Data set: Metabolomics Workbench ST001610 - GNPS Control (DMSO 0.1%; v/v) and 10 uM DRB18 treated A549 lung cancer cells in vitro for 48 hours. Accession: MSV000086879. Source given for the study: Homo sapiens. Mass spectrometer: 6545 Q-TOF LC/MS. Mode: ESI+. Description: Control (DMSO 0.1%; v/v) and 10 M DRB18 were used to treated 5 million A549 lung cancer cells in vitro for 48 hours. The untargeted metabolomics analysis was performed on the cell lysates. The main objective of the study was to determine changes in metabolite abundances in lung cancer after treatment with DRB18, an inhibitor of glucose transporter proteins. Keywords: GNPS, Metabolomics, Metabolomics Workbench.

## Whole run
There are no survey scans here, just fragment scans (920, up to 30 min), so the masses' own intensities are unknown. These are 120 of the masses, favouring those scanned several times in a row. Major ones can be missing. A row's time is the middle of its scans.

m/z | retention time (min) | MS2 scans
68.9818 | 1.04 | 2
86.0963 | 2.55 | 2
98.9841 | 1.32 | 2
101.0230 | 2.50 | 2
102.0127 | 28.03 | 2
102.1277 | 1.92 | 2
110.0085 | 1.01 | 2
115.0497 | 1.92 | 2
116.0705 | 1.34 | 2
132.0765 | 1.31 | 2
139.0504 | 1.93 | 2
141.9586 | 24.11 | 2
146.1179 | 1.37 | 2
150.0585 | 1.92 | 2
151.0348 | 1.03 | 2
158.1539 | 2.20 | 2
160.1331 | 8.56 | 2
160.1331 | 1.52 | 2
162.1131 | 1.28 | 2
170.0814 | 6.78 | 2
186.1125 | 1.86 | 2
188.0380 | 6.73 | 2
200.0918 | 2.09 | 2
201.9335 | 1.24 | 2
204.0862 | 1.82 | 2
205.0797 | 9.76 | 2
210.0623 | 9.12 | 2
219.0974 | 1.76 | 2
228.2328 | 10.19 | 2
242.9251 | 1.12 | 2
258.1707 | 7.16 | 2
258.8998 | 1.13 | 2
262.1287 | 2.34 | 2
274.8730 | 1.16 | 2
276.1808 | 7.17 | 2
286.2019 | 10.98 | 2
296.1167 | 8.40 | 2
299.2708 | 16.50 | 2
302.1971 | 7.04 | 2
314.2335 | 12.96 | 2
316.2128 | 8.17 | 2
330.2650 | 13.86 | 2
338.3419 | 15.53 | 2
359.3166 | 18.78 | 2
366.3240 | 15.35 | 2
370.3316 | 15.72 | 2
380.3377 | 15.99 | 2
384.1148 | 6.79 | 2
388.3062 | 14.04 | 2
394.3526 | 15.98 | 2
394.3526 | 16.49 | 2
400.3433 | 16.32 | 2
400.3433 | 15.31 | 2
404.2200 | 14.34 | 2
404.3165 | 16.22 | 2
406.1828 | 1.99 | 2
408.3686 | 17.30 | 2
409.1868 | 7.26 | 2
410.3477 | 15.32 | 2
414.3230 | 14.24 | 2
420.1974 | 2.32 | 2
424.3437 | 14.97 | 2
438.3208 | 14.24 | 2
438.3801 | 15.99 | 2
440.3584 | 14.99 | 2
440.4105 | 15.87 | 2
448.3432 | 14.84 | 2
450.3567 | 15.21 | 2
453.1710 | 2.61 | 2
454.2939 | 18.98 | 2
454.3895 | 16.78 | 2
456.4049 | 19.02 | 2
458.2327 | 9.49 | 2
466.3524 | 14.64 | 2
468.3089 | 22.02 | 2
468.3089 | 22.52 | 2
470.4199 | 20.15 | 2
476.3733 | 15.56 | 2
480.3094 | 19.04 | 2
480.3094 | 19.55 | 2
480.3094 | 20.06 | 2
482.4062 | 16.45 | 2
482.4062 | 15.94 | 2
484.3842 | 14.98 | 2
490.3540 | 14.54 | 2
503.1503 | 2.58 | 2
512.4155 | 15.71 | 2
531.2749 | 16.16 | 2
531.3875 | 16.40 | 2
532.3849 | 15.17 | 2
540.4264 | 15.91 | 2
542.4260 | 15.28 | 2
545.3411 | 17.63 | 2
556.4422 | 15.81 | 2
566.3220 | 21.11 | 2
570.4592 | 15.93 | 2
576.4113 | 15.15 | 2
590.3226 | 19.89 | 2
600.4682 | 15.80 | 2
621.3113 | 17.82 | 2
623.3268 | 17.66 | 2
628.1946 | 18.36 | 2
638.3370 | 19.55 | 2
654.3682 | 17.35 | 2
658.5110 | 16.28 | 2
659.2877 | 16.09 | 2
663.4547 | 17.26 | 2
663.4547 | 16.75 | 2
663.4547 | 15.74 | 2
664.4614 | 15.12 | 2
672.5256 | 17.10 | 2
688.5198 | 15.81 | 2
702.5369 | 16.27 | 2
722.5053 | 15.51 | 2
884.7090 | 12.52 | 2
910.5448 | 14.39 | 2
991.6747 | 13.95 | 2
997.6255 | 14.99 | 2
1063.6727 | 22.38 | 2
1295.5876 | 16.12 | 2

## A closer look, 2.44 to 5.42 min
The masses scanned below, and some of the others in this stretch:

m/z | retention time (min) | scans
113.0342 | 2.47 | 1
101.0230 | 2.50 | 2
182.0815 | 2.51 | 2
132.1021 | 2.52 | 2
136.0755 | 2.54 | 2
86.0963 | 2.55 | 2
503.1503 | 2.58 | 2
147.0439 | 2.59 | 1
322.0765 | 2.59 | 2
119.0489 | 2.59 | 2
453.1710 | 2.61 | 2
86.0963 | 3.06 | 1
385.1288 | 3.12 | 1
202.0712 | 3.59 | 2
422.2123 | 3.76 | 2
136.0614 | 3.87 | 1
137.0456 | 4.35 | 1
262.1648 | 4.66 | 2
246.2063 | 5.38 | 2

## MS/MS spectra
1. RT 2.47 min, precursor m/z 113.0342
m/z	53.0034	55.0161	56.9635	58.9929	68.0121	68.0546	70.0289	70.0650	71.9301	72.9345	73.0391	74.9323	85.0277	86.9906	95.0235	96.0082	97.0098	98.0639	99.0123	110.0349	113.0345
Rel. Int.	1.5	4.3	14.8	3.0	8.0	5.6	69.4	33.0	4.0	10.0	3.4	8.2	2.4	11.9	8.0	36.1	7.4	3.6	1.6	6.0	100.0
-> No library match. Formula: undetermined. Mass differences fit NH3 to 96.0082, H2O to 95.0235, HNCO to 70.0289, CH3NO to 68.0121. By mass alone: 96.0082 C4H2NO2+, 95.0235 C4H3N2O+, 70.0289 C3H4NO+, 68.0121 C3H2NO+.

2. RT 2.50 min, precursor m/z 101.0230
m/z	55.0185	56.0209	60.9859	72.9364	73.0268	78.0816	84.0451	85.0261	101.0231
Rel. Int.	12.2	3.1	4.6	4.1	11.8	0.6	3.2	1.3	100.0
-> Ion formula C4H5O3+; adduct and structure open. This scan alone may not settle the call.

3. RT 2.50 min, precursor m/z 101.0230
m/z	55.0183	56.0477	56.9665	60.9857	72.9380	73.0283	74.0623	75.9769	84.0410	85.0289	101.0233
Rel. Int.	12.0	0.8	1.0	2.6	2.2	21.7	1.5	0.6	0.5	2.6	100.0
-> Ion formula C4H5O3+; adduct and structure open. This scan alone may not settle the call.
Peak assignments: m/z 101.0233 C4H5O3+ (precursor); m/z 73.0283 C3H5O2+ loss of CO; m/z 55.0183 C3H3O+ loss of CH2O2

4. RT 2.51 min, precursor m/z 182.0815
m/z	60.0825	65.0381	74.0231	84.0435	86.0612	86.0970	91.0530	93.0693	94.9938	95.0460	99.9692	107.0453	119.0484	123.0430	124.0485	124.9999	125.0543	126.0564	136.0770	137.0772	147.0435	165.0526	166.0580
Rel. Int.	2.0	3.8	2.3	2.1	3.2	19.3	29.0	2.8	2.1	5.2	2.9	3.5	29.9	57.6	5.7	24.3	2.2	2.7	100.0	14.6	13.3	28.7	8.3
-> Ion formula C9H12NO3+; adduct and structure open. This scan alone may not settle the call.

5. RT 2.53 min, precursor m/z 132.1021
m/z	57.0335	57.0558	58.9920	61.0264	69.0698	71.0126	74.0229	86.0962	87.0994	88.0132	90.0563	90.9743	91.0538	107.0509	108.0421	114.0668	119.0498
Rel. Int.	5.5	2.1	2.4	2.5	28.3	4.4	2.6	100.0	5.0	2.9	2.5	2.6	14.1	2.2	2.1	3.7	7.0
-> Ion C6H14NO2+, likely [M+H]+ of C6H13NO2; structure open. Likely class: Carboxylic acids and derivatives. This scan alone may not settle the call.
Possible structures for C6H13NO2 [M+H]+ (probability): 25% Leucine, CC(C)CC(N)C(=O)O; 6% Isoleucine, CCC(C)C(N)C(=O)O; 3% Norleucine, CCCCC(N)C(=O)O; 66% other
Peak assignments: m/z 86.0962 C5H12N+ loss of CH2O2; m/z 71.0126 C3H3O2+; m/z 69.0698 C5H9+ loss of CH5NO2; m/z 57.0335 C3H5O+ loss of C3H9NO

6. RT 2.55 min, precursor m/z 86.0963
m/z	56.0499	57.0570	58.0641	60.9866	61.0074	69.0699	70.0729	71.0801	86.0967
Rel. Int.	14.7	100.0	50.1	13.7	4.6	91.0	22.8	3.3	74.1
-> Ion C5H12N+, likely [M+H]+ of C5H11N; structure open.
Possible structures for C5H11N [M+H]+ (probability): 6% pentan-2-imine, CCCC(C)=N; 6% 2-methylbutan-1-imine, CCC(C)C=N; 88% other
Peak assignments: m/z 86.0967 C5H12N+ (precursor); m/z 69.0699 C5H9+ loss of NH3; m/z 58.0641 C3H8N+ loss of C2H4; m/z 56.0499 C3H6N+ loss of C2H6

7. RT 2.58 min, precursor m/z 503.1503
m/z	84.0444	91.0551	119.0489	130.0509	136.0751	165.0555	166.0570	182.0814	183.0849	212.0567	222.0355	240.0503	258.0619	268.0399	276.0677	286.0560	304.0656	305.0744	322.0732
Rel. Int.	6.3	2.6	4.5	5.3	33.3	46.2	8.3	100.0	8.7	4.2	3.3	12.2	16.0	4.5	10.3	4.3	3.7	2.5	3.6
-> Tentative composition C20H27N2O13+.
Possible structures for C20H26N2O13 [M+H]+ (probability): 13% O=C(O)CCC(NC(=O)C(O)C(O)C(O)C(O)C(=O)O)C(=O)NC(Cc1ccc(O)cc1)C(=O)O (in silico); 87% other
Peak assignments: m/z 286.0560 C11H12NO8+; m/z 258.0619 C10H12NO7+; m/z 240.0503 C10H10NO6+; m/z 182.0814 C9H12NO3+; m/z 136.0751 C8H10NO+; m/z 119.0489 C8H7O+; m/z 84.0444 C4H6NO+

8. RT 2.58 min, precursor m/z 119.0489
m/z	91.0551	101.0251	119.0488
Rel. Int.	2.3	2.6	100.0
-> Ion formula C8H7O+; adduct and structure open. May be an in-source fragment.

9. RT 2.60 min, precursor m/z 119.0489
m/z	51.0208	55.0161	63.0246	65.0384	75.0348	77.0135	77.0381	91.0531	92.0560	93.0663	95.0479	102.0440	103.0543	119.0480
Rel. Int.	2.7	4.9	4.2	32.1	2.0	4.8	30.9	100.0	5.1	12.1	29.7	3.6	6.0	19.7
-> Ion formula C8H7O+; adduct and structure open. May be an in-source fragment.
Peak assignments: m/z 119.0480 C8H7O+ (precursor); m/z 91.0531 C7H7+ loss of CO; m/z 77.0381 C6H5+ loss of C2H2O; m/z 65.0384 C5H5+ loss of C3H2O

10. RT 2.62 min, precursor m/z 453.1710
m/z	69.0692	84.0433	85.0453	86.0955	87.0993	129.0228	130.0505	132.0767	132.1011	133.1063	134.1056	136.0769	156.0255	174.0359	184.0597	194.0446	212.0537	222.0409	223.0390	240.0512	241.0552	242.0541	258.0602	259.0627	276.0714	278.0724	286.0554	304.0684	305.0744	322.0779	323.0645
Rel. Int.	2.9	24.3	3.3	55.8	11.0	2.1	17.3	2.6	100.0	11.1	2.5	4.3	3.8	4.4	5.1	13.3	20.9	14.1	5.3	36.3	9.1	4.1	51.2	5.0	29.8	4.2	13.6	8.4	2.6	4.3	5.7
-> Tentative composition C17H29N2O12+. Likely class: Carboxylic acids and derivatives.
Peak assignments: m/z 322.0779 C11H16NO10+; m/z 278.0724 C6H16NO11+; m/z 276.0714 C10H14NO8+; m/z 258.0602 C10H12NO7+; m/z 240.0512 C10H10NO6+; m/z 194.0446 C9H8NO4+; m/z 184.0597 C8H10NO4+; m/z 132.1011 C6H14NO2+; m/z 130.0505 C5H8NO3+; m/z 86.0955 C5H12N+; m/z 84.0433 C4H6NO+

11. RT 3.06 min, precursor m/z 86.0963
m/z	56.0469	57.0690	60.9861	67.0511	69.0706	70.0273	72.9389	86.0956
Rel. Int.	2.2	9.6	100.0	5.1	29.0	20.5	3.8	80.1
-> Tentative composition C5H12N+. Much of the strong signal is not assigned to this ion.

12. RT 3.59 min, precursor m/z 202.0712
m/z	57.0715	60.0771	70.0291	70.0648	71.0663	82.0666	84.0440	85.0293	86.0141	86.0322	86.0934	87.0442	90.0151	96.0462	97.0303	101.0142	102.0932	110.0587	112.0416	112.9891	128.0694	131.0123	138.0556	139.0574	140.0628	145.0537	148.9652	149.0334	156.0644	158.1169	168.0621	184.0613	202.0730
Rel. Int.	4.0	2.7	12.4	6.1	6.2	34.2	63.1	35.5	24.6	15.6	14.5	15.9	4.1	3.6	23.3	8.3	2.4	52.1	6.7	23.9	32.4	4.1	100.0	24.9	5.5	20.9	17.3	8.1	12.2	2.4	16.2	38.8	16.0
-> Tentative composition C8H12NO5+. The call may need more than this one scan.

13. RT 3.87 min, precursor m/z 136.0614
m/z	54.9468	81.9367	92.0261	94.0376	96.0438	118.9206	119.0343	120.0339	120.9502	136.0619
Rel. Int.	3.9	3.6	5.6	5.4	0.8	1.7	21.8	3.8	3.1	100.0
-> Tentative composition C5H6N5+.

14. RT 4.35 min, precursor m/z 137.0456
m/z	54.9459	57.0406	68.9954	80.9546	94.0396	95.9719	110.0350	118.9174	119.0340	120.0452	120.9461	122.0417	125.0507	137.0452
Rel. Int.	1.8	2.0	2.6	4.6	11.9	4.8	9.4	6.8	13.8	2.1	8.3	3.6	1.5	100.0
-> Ion C5H5N4O+, likely [M+H]+ of C5H4N4O; structure open.

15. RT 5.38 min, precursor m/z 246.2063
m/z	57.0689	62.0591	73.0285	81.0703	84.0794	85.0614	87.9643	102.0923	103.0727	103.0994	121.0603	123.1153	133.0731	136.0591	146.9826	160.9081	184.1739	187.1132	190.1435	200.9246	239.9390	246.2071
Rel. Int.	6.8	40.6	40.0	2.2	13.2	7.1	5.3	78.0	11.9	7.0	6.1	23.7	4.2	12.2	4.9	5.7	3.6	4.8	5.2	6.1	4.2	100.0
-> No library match. Formula: undetermined. By mass alone: 73.0285 C3H5O2+, 62.0591 C2H8NO+, 57.0689 C4H9+.

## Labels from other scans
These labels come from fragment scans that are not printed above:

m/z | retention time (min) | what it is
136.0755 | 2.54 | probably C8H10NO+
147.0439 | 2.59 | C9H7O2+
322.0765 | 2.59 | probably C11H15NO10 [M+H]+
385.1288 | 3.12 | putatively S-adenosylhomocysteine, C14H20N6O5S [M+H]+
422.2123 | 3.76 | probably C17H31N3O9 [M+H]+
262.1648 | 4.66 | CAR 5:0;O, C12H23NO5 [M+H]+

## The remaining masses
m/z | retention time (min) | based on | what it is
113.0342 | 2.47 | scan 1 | not assigned
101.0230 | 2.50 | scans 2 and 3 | probably C4H5O3+
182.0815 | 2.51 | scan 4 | probably C9H12NO3+
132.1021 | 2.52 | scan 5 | probably C6H13NO2 [M+H]+
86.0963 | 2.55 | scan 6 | probably C5H11N [M+H]+
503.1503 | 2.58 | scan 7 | tentatively C20H27N2O13+
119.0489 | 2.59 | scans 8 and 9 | probably C8H7O+
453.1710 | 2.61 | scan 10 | tentatively C17H29N2O12+
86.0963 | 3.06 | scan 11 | tentatively C5H12N+ (the spectrum may be mixed)
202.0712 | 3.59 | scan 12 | tentatively C8H12NO5+
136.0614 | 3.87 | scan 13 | tentatively C5H6N5+
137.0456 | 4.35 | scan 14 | probably C5H4N4O [M+H]+
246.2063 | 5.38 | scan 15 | not assigned